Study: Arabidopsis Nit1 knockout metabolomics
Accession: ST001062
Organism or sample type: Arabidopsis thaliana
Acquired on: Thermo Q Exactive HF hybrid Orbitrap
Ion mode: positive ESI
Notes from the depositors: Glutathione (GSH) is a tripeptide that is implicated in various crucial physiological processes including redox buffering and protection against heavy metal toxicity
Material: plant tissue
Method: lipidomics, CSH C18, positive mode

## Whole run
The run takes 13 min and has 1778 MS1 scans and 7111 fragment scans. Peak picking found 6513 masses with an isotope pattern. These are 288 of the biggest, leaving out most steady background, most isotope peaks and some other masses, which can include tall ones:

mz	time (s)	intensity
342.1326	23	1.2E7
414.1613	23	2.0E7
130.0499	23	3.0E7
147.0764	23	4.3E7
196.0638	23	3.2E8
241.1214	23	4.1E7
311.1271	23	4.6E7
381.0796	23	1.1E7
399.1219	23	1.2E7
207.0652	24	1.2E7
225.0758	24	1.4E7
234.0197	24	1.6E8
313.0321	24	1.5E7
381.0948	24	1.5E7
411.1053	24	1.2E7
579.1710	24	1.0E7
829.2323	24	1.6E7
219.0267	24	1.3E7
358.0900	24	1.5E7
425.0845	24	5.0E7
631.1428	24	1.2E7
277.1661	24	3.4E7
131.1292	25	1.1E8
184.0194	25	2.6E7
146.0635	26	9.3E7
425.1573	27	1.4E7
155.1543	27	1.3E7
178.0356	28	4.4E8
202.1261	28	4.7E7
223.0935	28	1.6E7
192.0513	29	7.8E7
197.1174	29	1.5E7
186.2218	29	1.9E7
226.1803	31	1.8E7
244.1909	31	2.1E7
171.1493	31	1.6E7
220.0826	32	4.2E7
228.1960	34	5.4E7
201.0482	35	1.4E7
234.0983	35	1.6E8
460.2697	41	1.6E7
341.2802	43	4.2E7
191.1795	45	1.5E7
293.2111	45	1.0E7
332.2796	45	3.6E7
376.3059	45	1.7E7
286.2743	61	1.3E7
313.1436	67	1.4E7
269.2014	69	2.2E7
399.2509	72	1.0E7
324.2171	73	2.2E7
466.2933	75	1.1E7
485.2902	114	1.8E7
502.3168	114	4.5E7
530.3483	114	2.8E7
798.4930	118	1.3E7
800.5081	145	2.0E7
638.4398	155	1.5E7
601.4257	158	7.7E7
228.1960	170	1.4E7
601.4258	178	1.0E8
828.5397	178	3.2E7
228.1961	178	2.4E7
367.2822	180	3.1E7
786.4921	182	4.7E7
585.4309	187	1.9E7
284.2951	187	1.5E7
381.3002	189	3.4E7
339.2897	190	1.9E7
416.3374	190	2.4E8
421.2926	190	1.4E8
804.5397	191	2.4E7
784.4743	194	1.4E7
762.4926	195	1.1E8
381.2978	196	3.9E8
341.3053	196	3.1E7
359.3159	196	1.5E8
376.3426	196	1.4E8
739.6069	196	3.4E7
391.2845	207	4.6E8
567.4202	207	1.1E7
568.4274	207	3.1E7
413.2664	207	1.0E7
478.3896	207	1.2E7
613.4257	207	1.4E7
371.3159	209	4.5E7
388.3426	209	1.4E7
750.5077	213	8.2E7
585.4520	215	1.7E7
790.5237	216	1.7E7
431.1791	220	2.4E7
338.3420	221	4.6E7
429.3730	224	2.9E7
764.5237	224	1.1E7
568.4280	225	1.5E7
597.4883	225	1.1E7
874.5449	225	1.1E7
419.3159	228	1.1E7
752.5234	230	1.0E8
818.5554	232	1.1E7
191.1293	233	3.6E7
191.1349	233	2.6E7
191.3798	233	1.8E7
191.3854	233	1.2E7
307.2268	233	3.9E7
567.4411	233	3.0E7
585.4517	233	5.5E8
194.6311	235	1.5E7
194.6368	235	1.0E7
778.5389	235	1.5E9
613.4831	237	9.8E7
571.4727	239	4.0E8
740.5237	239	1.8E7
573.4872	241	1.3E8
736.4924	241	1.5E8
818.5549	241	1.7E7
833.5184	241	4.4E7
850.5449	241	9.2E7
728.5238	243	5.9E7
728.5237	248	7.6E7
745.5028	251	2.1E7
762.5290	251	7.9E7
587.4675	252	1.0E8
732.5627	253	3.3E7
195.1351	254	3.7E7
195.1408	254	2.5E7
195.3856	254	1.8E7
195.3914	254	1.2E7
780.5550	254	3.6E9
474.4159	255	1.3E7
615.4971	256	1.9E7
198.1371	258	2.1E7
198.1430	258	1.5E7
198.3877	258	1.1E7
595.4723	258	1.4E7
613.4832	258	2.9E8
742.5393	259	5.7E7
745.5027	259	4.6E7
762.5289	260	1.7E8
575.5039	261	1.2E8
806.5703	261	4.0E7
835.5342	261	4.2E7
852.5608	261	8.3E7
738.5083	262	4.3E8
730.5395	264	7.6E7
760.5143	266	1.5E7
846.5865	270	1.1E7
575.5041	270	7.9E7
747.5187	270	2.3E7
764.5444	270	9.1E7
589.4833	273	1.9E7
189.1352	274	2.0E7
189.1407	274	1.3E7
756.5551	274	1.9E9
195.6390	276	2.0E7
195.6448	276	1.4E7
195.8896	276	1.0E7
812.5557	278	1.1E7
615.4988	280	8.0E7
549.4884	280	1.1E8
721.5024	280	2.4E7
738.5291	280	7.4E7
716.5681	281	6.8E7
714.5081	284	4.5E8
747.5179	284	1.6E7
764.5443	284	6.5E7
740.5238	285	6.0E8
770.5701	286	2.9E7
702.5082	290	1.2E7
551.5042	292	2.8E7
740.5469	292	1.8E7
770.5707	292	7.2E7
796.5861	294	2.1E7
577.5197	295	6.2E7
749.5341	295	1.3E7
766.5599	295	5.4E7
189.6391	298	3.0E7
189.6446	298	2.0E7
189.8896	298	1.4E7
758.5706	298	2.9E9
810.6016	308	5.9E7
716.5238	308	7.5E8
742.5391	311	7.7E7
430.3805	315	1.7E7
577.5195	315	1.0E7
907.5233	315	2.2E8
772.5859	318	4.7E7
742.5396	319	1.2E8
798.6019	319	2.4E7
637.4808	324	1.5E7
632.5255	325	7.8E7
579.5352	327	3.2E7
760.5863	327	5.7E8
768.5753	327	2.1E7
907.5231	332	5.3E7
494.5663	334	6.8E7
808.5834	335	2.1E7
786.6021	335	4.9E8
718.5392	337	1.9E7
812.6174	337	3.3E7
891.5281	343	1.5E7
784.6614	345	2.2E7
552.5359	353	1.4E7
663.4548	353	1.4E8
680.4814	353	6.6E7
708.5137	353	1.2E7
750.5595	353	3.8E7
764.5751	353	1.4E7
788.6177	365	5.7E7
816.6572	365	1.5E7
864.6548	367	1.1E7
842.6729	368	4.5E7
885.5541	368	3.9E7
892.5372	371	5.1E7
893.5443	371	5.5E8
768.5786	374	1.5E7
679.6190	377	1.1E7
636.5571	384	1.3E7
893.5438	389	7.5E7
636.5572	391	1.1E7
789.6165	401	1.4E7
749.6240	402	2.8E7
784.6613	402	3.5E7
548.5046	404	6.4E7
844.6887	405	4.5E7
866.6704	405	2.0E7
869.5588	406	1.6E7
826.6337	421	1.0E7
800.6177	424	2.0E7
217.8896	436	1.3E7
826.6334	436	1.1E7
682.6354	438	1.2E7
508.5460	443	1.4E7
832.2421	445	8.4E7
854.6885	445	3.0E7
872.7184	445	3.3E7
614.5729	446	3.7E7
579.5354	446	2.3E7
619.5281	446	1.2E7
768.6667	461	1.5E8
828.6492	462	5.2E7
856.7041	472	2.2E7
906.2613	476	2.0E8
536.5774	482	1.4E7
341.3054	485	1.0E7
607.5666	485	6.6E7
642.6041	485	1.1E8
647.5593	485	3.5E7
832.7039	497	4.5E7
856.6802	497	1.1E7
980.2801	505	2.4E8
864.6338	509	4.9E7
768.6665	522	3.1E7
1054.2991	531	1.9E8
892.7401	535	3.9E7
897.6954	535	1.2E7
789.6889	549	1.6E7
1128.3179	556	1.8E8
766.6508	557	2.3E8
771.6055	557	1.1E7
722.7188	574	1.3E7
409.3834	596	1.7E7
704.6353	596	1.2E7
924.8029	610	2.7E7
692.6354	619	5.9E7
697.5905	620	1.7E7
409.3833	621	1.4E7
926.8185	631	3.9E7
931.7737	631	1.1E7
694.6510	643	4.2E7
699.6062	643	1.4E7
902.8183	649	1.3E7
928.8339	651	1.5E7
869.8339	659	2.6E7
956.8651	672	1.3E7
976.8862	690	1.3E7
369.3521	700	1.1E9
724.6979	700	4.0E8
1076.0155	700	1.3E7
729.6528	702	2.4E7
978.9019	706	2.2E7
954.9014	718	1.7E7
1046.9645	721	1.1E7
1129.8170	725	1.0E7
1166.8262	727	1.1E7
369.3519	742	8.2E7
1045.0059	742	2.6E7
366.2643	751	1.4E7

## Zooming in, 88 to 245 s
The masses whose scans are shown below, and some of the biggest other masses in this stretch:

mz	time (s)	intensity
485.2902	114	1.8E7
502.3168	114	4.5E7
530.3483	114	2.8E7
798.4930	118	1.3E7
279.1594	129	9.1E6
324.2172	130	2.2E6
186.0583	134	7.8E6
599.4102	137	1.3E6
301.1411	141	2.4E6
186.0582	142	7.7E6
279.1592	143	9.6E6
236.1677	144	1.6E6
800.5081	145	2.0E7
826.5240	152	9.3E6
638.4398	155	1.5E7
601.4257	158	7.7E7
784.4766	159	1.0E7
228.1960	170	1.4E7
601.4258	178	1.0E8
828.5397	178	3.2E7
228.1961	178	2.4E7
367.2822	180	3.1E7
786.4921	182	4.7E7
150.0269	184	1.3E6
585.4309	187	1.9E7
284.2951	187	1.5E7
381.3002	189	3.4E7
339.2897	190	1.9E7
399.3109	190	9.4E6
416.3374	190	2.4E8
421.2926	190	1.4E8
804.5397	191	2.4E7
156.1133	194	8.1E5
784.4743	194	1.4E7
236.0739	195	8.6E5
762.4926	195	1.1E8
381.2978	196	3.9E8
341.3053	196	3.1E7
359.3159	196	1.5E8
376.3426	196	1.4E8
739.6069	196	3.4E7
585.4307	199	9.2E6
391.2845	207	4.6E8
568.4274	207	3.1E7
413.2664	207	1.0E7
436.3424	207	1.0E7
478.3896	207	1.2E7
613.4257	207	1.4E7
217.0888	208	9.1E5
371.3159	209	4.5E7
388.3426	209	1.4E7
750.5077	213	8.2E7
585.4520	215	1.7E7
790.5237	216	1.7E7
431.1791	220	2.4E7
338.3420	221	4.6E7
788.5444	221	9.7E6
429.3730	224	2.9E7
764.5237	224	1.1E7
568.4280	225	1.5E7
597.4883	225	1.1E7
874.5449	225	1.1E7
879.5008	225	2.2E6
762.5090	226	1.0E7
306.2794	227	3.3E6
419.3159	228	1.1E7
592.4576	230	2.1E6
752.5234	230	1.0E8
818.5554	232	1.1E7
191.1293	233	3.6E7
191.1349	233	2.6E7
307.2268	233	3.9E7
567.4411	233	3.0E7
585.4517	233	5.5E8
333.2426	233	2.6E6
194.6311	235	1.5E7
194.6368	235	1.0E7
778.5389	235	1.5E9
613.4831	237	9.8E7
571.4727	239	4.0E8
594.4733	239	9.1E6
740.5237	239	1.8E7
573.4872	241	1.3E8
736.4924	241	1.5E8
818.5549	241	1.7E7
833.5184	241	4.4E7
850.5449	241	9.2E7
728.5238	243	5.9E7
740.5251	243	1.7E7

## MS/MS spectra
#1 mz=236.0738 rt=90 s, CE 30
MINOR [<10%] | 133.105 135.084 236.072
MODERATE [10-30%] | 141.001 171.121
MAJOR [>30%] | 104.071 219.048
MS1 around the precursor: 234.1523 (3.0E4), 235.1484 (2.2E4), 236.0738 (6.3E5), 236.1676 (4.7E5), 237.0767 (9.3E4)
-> Ion formula probably C12H14NO2S+. This ion alone may not settle the call.
Annotated peaks: m/z 236.072 precursor; m/z 219.048 C12H11O2S+; m/z 141.001 C6H5O2S+

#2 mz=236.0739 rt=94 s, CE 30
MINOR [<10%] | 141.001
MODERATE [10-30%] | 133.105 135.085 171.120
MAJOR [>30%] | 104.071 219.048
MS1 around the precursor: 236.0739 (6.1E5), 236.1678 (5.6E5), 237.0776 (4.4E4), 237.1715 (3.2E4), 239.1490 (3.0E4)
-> Ion formula probably C12H14NO2S+. This ion alone may not settle the call.
Annotated peaks: m/z 219.048 C12H11O2S+; m/z 141.001 C6H5O2S+

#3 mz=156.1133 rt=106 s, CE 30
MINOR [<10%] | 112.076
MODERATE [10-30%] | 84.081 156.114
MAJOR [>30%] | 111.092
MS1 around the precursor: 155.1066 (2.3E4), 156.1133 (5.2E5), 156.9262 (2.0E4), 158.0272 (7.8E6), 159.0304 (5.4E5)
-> C7H14N3O+; most likely C7H13N3O as [M+H]+. No structure assigned. Likely class: Carboxylic acids and derivatives.
Annotated peaks: m/z 156.114 precursor; m/z 112.076 C6H10NO+; m/z 111.092 C6H11N2+; m/z 84.081 C5H10N+

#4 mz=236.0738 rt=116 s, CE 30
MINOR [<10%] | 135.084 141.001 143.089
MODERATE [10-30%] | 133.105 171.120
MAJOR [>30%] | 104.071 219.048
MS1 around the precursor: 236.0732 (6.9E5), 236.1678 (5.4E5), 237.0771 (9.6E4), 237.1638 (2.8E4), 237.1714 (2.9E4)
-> Ion formula probably C12H14NO2S+. This ion alone may not settle the call.
Annotated peaks: m/z 219.048 C12H11O2S+; m/z 141.001 C6H5O2S+

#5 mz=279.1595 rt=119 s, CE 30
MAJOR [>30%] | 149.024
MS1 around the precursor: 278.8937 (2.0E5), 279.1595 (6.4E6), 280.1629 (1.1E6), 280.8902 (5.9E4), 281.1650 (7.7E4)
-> Tentatively Dibutyl phthalate, CCCCOC(=O)c1ccccc1C(=O)OCCCC or a related isomer (C16H22O4, [M+H]+). Likely class: Benzene and substituted derivatives.
Candidates for C16H22O4 [M+H]+, with the chance of each: Dibutyl phthalate, CCCCOC(=O)c1ccccc1C(=O)OCCCC 0.44; Diisobutyl phthalate, CC(C)COC(=O)c1ccccc1C(=O)OCC(C)C 0.04; Octyl hydrogen phthalate, CCCCCCCCOC(=O)c1ccccc1C(=O)O 0.04; Butyl isobutyl phthalate, CCCCOC(=O)c1ccccc1C(=O)OCC(C)C 0.03; other 0.45
Annotated peaks: m/z 149.024 C8H5O3+

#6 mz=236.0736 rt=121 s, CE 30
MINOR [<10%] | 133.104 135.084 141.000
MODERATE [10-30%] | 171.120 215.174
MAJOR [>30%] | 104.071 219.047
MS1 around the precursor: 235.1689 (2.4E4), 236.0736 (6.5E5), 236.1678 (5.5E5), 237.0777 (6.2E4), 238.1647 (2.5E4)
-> Precursor loses NH3 to 219.047. Low-mass fragments fit 104.071 C4H10NO2+.

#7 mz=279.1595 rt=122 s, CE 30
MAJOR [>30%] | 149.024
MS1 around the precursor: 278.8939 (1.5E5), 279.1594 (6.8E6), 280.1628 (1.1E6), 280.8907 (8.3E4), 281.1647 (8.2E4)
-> Tentatively Dibutyl phthalate, CCCCOC(=O)c1ccccc1C(=O)OCCCC or a related isomer (C16H22O4, [M+H]+). Likely class: Benzene and substituted derivatives.
Candidates for C16H22O4 [M+H]+, with the chance of each: Dibutyl phthalate, CCCCOC(=O)c1ccccc1C(=O)OCCCC 0.44; Diisobutyl phthalate, CC(C)COC(=O)c1ccccc1C(=O)OCC(C)C 0.04; Octyl hydrogen phthalate, CCCCCCCCOC(=O)c1ccccc1C(=O)O 0.04; Butyl isobutyl phthalate, CCCCOC(=O)c1ccccc1C(=O)OCC(C)C 0.03; other 0.45
Annotated peaks: m/z 149.024 C8H5O3+

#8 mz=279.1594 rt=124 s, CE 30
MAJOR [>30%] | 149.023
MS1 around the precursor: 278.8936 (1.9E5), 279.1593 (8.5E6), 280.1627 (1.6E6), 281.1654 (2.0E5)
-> Tentatively Dibutyl phthalate, CCCCOC(=O)c1ccccc1C(=O)OCCCC or a related isomer (C16H22O4, [M+H]+). Likely class: Benzene and substituted derivatives.
Candidates for C16H22O4 [M+H]+, with the chance of each: Dibutyl phthalate, CCCCOC(=O)c1ccccc1C(=O)OCCCC 0.44; Diisobutyl phthalate, CC(C)COC(=O)c1ccccc1C(=O)OCC(C)C 0.05; Octyl hydrogen phthalate, CCCCCCCCOC(=O)c1ccccc1C(=O)O 0.04; Butyl isobutyl phthalate, CCCCOC(=O)c1ccccc1C(=O)OCC(C)C 0.04; other 0.43
Annotated peaks: m/z 149.023 C8H5O3+

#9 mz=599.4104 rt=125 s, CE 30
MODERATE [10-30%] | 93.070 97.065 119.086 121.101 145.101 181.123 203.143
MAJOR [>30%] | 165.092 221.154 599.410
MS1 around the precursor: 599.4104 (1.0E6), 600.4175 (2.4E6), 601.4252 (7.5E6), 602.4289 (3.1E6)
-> Low-mass fragments fit 165.092 C10H13O2+, 145.101 C11H13+, 121.101 C9H13+, 119.086 C9H11+, 97.065 C6H9O+, 93.070 C7H9+.

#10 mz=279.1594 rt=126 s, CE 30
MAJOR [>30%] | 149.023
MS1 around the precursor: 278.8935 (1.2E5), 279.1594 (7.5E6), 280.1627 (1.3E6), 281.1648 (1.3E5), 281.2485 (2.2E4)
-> C16H23O4+; most likely C16H22O4 as [M+H]+. No structure assigned. Likely class: Benzene and substituted derivatives.
Candidates for C16H22O4 [M+H]+, with the chance of each: Dibutyl phthalate, CCCCOC(=O)c1ccccc1C(=O)OCCCC 0.44; other 0.56
Annotated peaks: m/z 149.023 C8H5O3+

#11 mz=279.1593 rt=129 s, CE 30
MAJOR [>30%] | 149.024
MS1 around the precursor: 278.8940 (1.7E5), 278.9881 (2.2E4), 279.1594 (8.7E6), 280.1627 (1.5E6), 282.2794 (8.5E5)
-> Tentatively Dibutyl phthalate, CCCCOC(=O)c1ccccc1C(=O)OCCCC or a related isomer (C16H22O4, [M+H]+). Likely class: Benzene and substituted derivatives.
Candidates for C16H22O4 [M+H]+, with the chance of each: Dibutyl phthalate, CCCCOC(=O)c1ccccc1C(=O)OCCCC 0.44; Diisobutyl phthalate, CC(C)COC(=O)c1ccccc1C(=O)OCC(C)C 0.05; Octyl hydrogen phthalate, CCCCCCCCOC(=O)c1ccccc1C(=O)O 0.05; other 0.46
Annotated peaks: m/z 149.024 C8H5O3+

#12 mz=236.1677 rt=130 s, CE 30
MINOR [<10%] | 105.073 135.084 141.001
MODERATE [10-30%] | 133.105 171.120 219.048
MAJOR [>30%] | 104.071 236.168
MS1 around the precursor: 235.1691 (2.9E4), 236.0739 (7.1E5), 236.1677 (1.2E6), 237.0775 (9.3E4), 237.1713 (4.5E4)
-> Low-mass fragments fit 104.071 C4H10NO2+. Ranked ion formulas (unconfirmed): C11H26NO2S+ 0.34.

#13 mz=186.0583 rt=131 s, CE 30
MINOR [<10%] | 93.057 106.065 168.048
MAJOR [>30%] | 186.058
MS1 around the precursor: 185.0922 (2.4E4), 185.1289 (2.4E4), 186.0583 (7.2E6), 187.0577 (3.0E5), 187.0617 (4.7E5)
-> Ion formula probably C8H12NO2S+. This spectrum alone may not be enough to confirm it.
Annotated peaks: m/z 186.058 precursor; m/z 168.048 C8H10NOS+; m/z 106.065 C7H8N+; m/z 93.057 C6H7N+•

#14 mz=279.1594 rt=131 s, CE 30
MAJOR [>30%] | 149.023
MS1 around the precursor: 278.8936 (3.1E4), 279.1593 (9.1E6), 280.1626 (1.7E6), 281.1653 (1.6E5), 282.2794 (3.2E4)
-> Tentatively Dibutyl phthalate, CCCCOC(=O)c1ccccc1C(=O)OCCCC or a related isomer (C16H22O4, [M+H]+). Likely class: Benzene and substituted derivatives.
Candidates for C16H22O4 [M+H]+, with the chance of each: Dibutyl phthalate, CCCCOC(=O)c1ccccc1C(=O)OCCCC 0.44; Diisobutyl phthalate, CC(C)COC(=O)c1ccccc1C(=O)OCC(C)C 0.06; Octyl hydrogen phthalate, CCCCCCCCOC(=O)c1ccccc1C(=O)O 0.05; other 0.45
Annotated peaks: m/z 149.023 C8H5O3+

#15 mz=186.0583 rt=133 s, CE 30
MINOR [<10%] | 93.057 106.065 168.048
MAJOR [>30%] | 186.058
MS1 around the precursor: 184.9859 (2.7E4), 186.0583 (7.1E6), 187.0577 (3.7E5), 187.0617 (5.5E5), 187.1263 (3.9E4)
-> Ion formula probably C8H12NO2S+. This spectrum alone may not be enough to confirm it.
Annotated peaks: m/z 186.058 precursor; m/z 168.048 C8H10NOS+; m/z 106.065 C7H8N+; m/z 93.057 C6H7N+•

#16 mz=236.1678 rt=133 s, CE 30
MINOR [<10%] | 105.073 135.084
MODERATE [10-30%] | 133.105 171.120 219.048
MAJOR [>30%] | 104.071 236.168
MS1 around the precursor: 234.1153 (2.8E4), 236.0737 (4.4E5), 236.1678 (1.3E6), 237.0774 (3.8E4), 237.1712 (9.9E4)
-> Ranked ion formulas (unconfirmed): C11H26NO2S+ 0.62. The first would be C11H25NO2S as [M+H]+. If C11H26NO2S+: assigned product ions: 171.120 C10H19S+, 135.084 C6H15OS+, 133.105 C7H17S+, 104.071 C4H10NO2+.

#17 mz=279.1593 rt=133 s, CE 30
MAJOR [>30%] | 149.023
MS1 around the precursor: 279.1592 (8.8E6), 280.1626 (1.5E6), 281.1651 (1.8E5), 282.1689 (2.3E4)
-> Tentatively Dibutyl phthalate, CCCCOC(=O)c1ccccc1C(=O)OCCCC or a related isomer (C16H22O4, [M+H]+). Likely class: Benzene and substituted derivatives.
Candidates for C16H22O4 [M+H]+, with the chance of each: Dibutyl phthalate, CCCCOC(=O)c1ccccc1C(=O)OCCCC 0.44; Octyl hydrogen phthalate, CCCCCCCCOC(=O)c1ccccc1C(=O)O 0.05; Diisobutyl phthalate, CC(C)COC(=O)c1ccccc1C(=O)OCC(C)C 0.05; other 0.46
Annotated peaks: m/z 149.023 C8H5O3+

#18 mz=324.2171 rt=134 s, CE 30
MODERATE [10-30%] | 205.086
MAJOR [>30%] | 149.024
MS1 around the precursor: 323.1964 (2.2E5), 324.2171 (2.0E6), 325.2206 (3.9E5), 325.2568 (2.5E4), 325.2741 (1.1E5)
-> Ion formula probably C18H30NO4+. Likely class: Benzene and substituted derivatives.
Annotated peaks: m/z 149.024 C8H5O3+

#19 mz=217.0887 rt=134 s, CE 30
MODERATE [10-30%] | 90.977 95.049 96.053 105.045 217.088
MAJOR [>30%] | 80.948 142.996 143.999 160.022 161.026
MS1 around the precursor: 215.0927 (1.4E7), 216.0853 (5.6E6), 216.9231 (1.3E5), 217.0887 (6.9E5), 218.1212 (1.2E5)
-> Precursor loses C4H8 to 161.026. Low-mass fragments fit 95.049 C6H7O+.

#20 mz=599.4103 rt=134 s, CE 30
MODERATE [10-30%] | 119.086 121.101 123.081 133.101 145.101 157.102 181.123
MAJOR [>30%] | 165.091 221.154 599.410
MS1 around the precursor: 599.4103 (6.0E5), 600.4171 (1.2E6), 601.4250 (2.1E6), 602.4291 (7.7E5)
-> Low-mass fragments fit 165.091 C10H13O2+, 157.102 C12H13+, 145.101 C11H13+, 133.101 C10H13+, 123.081 C8H11O+, 121.101 C9H13+, 119.086 C9H11+. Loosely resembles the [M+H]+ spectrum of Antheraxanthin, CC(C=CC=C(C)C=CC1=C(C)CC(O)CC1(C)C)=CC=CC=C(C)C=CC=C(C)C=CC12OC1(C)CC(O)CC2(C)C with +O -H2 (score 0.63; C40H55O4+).

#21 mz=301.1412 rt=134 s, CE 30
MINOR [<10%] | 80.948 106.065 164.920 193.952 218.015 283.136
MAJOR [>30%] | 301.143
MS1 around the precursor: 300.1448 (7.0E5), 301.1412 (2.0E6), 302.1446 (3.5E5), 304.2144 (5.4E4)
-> Composition C16H22NaO4+; not identified further. This ion alone may not settle the call.

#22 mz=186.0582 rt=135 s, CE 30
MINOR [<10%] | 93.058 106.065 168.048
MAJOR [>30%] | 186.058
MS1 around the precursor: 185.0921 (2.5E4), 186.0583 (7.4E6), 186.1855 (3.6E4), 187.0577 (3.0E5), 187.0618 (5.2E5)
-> Ion formula probably C8H12NO2S+. This spectrum alone may not be enough to confirm it.
Annotated peaks: m/z 186.058 precursor; m/z 168.048 C8H10NOS+; m/z 106.065 C7H8N+; m/z 93.058 C6H7N+•

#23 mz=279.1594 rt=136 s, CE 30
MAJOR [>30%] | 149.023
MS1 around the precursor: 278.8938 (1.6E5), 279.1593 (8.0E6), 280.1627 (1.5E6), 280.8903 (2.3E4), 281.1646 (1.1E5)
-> Tentatively Dibutyl phthalate, CCCCOC(=O)c1ccccc1C(=O)OCCCC or a related isomer (C16H22O4, [M+H]+). Likely class: Benzene and substituted derivatives.
Candidates for C16H22O4 [M+H]+, with the chance of each: Dibutyl phthalate, CCCCOC(=O)c1ccccc1C(=O)OCCCC 0.44; Diisobutyl phthalate, CC(C)COC(=O)c1ccccc1C(=O)OCC(C)C 0.05; Octyl hydrogen phthalate, CCCCCCCCOC(=O)c1ccccc1C(=O)O 0.05; Butyl isobutyl phthalate, CCCCOC(=O)c1ccccc1C(=O)OCC(C)C 0.04; other 0.42
Annotated peaks: m/z 149.023 C8H5O3+

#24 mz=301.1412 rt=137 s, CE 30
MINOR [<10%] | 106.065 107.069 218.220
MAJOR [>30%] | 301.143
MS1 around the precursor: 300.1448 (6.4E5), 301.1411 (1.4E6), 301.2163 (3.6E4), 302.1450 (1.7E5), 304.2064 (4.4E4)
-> Composition C16H22NaO4+; not identified further. This ion alone may not settle the call.

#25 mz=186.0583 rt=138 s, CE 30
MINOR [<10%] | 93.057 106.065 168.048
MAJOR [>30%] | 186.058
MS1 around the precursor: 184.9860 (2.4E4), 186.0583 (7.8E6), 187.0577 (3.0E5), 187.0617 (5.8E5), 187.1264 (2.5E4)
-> Ion formula probably C8H12NO2S+. This spectrum alone may not be enough to confirm it.
Annotated peaks: m/z 186.058 precursor; m/z 168.048 C8H10NOS+; m/z 106.065 C7H8N+; m/z 93.057 C6H7N+•

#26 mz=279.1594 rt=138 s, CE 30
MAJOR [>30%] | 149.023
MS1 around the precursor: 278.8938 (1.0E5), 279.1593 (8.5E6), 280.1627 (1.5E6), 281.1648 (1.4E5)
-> Tentatively Dibutyl phthalate, CCCCOC(=O)c1ccccc1C(=O)OCCCC or a related isomer (C16H22O4, [M+H]+). Likely class: Benzene and substituted derivatives.
Candidates for C16H22O4 [M+H]+, with the chance of each: Dibutyl phthalate, CCCCOC(=O)c1ccccc1C(=O)OCCCC 0.44; Diisobutyl phthalate, CC(C)COC(=O)c1ccccc1C(=O)OCC(C)C 0.05; Octyl hydrogen phthalate, CCCCCCCCOC(=O)c1ccccc1C(=O)O 0.04; Butyl isobutyl phthalate, CCCCOC(=O)c1ccccc1C(=O)OCC(C)C 0.04; other 0.43
Annotated peaks: m/z 149.023 C8H5O3+

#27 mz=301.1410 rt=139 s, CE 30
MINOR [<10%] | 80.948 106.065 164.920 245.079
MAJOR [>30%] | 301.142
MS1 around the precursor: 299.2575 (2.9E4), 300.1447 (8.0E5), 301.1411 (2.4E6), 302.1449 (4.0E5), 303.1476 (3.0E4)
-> Composition C16H22NaO4+; not identified further. This ion alone may not settle the call.

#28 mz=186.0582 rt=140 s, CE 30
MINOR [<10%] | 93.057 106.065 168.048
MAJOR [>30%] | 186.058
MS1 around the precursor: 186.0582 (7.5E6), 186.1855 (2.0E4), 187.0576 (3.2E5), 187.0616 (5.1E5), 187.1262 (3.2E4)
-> Ion formula probably C8H12NO2S+. This spectrum alone may not be enough to confirm it.
Annotated peaks: m/z 186.058 precursor; m/z 168.048 C8H10NOS+; m/z 106.065 C7H8N+; m/z 93.057 C6H7N+•

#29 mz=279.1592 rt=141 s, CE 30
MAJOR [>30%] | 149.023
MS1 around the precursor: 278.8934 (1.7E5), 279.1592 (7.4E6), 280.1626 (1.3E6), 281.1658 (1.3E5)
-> Tentatively Dibutyl phthalate, CCCCOC(=O)c1ccccc1C(=O)OCCCC or a related isomer (C16H22O4, [M+H]+). Likely class: Benzene and substituted derivatives.
Candidates for C16H22O4 [M+H]+, with the chance of each: Dibutyl phthalate, CCCCOC(=O)c1ccccc1C(=O)OCCCC 0.44; Diisobutyl phthalate, CC(C)COC(=O)c1ccccc1C(=O)OCC(C)C 0.05; Octyl hydrogen phthalate, CCCCCCCCOC(=O)c1ccccc1C(=O)O 0.04; other 0.47
Annotated peaks: m/z 149.023 C8H5O3+

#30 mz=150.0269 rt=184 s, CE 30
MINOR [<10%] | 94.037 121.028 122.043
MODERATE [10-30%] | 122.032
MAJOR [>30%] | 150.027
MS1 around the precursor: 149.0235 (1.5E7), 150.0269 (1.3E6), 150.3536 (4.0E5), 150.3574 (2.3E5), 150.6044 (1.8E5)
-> Composition C8H5O3+; not identified further. What was isolated is the M+1 isotope of that ion.

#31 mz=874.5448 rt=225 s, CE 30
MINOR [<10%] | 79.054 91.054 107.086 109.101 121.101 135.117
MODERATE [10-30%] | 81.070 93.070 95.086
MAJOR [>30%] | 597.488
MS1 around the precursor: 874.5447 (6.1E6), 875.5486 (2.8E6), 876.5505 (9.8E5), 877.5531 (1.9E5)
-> [M+NH4]+ of PI 36:5, C45H77O13P (rule-based lipid annotation). Sum composition; the individual chains are not resolved.
Annotated peaks: m/z 597.488 C39H65O4+; m/z 135.117 C10H15+; m/z 121.101 C9H13+; m/z 109.101 C8H13+; m/z 107.086 C8H11+; m/z 95.086 C7H11+; m/z 93.070 C7H9+; m/z 91.054 C7H7+; m/z 81.070 C6H9+; m/z 79.054 C6H7+

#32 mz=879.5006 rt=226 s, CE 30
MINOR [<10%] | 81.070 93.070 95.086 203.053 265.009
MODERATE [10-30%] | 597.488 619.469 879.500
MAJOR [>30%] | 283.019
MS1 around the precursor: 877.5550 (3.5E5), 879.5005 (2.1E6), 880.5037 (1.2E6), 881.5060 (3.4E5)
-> Appears at about the same time as scan 31, and the two masses fit one molecule, C45H77O13P, as [M+NH4]+ there and [M+Na]+ here. [M+Na]+ of PI 36:5, C45H77O13P.
Annotated peaks: m/z 879.500 precursor; m/z 597.488 C39H65O4+; m/z 283.019 C6H13NaO9P+; m/z 265.009 C6H11NaO8P+; m/z 203.053 C6H12NaO6+; m/z 95.086 C7H11+; m/z 93.070 C7H9+; m/z 81.070 C6H9+

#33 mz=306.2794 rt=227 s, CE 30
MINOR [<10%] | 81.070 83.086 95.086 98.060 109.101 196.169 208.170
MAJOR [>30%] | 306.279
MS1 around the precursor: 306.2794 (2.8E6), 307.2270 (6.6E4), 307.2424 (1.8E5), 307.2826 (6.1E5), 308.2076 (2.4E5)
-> Composition C20H36NO+; not identified further.
Annotated peaks: m/z 306.279 precursor; m/z 208.170 C13H22NO+; m/z 196.169 C12H22NO+; m/z 109.101 C8H13+; m/z 98.060 C5H8NO+; m/z 95.086 C7H11+; m/z 83.086 C6H11+; m/z 81.070 C6H9+

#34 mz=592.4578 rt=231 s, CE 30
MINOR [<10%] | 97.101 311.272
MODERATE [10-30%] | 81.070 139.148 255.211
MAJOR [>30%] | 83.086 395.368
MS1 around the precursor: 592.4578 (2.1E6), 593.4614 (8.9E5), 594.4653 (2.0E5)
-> Composition C35H62NO6+; not identified further. Likely class: Steroids and steroid derivatives.
Annotated peaks: m/z 395.368 C29H47+; m/z 255.211 C19H27+; m/z 139.148 C10H19+; m/z 97.101 C7H13+; m/z 83.086 C6H11+; m/z 81.070 C6H9+

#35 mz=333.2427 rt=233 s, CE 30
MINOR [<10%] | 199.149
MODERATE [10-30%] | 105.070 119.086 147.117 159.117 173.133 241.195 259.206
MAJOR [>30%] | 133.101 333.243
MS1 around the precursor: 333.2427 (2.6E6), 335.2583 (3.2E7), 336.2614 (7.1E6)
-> Composition C21H33O3+; not identified further.
Annotated peaks: m/z 333.243 precursor; m/z 259.206 C18H27O+; m/z 241.195 C18H25+; m/z 199.149 C15H19+; m/z 173.133 C13H17+; m/z 159.117 C12H15+; m/z 147.117 C11H15+; m/z 133.101 C10H13+; m/z 119.086 C9H11+; m/z 105.070 C8H9+

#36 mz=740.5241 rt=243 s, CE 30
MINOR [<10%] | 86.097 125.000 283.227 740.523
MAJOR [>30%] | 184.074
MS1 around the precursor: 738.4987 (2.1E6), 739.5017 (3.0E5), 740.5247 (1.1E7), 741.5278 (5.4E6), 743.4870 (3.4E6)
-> Composition C41H75NO8P+; not identified further. Likely class: Glycerophospholipids.
Annotated peaks: m/z 740.523 precursor; m/z 283.227 C17H31O3+; m/z 184.074 C5H15NO4P+; m/z 125.000 C2H6O4P+; m/z 86.097 C5H12N+

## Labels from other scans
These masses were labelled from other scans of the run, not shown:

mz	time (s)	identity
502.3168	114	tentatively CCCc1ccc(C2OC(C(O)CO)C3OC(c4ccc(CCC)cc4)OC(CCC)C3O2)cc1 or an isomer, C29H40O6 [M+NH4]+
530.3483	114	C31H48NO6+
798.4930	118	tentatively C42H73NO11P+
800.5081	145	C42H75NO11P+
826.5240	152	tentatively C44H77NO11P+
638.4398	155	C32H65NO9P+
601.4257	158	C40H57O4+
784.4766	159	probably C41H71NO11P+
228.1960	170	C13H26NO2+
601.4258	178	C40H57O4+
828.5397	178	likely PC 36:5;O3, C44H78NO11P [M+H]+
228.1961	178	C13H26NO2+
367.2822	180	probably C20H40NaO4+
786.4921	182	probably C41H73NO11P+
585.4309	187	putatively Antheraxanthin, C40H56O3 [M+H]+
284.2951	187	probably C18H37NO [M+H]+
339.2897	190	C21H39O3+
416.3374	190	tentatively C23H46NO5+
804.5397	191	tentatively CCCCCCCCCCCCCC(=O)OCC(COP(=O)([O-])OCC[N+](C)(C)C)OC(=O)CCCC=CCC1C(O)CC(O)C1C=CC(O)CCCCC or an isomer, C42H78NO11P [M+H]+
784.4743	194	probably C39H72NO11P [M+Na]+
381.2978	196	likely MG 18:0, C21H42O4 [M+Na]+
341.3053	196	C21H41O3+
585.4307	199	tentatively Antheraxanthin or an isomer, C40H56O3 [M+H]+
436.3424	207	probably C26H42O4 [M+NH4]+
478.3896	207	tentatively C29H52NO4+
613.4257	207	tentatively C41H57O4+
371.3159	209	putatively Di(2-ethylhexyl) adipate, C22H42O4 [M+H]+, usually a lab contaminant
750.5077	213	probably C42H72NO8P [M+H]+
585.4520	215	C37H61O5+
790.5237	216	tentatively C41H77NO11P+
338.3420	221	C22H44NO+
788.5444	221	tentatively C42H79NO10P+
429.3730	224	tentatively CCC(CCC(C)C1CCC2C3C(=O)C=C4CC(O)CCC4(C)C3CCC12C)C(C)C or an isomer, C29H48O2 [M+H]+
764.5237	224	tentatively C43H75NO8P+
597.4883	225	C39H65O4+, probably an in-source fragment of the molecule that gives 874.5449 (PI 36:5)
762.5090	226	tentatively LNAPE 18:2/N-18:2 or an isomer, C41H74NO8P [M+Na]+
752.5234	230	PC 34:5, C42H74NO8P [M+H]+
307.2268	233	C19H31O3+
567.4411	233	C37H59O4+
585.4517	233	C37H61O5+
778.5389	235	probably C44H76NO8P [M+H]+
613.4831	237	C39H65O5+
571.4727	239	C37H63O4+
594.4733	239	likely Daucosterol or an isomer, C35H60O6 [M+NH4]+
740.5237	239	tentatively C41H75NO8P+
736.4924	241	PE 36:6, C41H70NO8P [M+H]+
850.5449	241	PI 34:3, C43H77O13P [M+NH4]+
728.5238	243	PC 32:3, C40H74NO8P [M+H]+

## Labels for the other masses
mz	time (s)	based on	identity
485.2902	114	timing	probably [M+H]+ of the molecule that gives 502.3168 (C29H40O6)
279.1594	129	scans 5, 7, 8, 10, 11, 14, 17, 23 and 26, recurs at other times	tentatively Dibutyl phthalate or an isomer, C16H22O4 [M+H]+, usually a lab contaminant (perhaps background, or a peak's tail)
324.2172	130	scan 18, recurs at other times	tentatively C18H30NO4+ (perhaps background, or a peak's tail)
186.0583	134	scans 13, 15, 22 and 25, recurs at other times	tentatively C8H12NO2S+ (perhaps background, or a peak's tail)
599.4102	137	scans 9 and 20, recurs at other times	not assigned (perhaps background, or a peak's tail)
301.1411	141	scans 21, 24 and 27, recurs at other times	probably C16H22NaO4+ (perhaps background, or a peak's tail)
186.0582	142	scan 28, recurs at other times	tentatively C8H12NO2S+ (perhaps background, or a peak's tail)
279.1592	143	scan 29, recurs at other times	tentatively Dibutyl phthalate or an isomer, C16H22O4 [M+H]+, usually a lab contaminant (perhaps background, or a peak's tail)
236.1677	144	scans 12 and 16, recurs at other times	not assigned (perhaps background, or a peak's tail)
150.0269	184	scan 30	perhaps an isotope peak of C8H5O3+
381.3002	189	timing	probably [M+H-H2O]+ of the molecule that gives 416.3374 (tentatively C23H42O5)
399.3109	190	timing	probably [M+H]+ of the molecule that gives 416.3374 (tentatively C23H42O5)
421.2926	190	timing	probably [M+Na]+ of the molecule that gives 416.3374 (tentatively C23H42O5)
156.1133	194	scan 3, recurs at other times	probably C7H13N3O [M+H]+ (perhaps background, or a peak's tail)
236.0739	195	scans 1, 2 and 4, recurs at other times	tentatively C12H14NO2S+ (perhaps background, or a peak's tail)
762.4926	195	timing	probably [M+H]+ of the molecule that gives 784.4743 (C39H72NO11P)
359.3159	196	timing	probably [M+H]+ of the molecule that gives 381.2978 (likely MG 18:0)
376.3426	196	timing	probably [M+NH4]+ of the molecule that gives 381.2978 (likely MG 18:0)
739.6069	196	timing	probably [2M+Na]+ of the molecule that gives 381.2978 (likely MG 18:0)
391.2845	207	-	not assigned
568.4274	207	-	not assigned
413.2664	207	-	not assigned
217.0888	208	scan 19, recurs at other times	not assigned (perhaps background, or a peak's tail)
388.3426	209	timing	probably [M+NH4]+ of the molecule that gives 371.3159 (putatively Di(2-ethylhexyl) adipate), usually a lab contaminant
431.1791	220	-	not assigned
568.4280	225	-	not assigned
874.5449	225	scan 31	PI 36:5, C45H77O13P [M+NH4]+
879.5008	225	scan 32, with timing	probably [M+Na]+ of the molecule that gives 874.5449 (PI 36:5)
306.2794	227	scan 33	C20H36NO+
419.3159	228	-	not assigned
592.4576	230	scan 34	C35H62NO6+
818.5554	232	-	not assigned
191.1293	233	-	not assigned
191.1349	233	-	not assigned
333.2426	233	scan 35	C21H33O3+
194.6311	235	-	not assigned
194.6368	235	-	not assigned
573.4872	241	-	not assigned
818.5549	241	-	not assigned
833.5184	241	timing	probably [M+H]+ of the molecule that gives 850.5449 (PI 34:3)
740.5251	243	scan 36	C41H75NO8P+

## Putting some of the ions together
- At 114 s, 2 masses probably come from one molecule, tentatively CCCc1ccc(C2OC(C(O)CO)C3OC(c4ccc(CCC)cc4)OC(CCC)C3O2)cc1 or an isomer (C29H40O6): 502.3168 [M+NH4]+ and 485.2902 [M+H]+.
- At 190 s, 4 masses probably come from one molecule, C23H42O5: 416.3374 [M+NH4]+, 399.3109 [M+H]+, 421.2926 [M+Na]+ and 381.3002 [M+H-H2O]+.
- At 194 s, 2 masses probably come from one molecule, C39H72NO11P: 784.4743 [M+Na]+ and 762.4926 [M+H]+.
- At 196 s, 4 masses probably come from one molecule, likely MG 18:0 (C21H42O4): 381.2978 [M+Na]+, 359.3159 [M+H]+, 376.3426 [M+NH4]+ and 739.6069 [2M+Na]+.
- At 209 s, 2 masses probably come from one molecule, putatively Di(2-ethylhexyl) adipate (C22H42O4), usually a lab contaminant: 371.3159 [M+H]+ and 388.3426 [M+NH4]+.
- At 225 s, 3 masses probably come from one molecule, PI 36:5 (C45H77O13P): 874.5449 [M+NH4]+, 879.5008 [M+Na]+ and 597.4883 fragment.
- At 241 s, 2 masses probably come from one molecule, PI 34:3 (C43H77O13P): 850.5449 [M+NH4]+ and 833.5184 [M+H]+.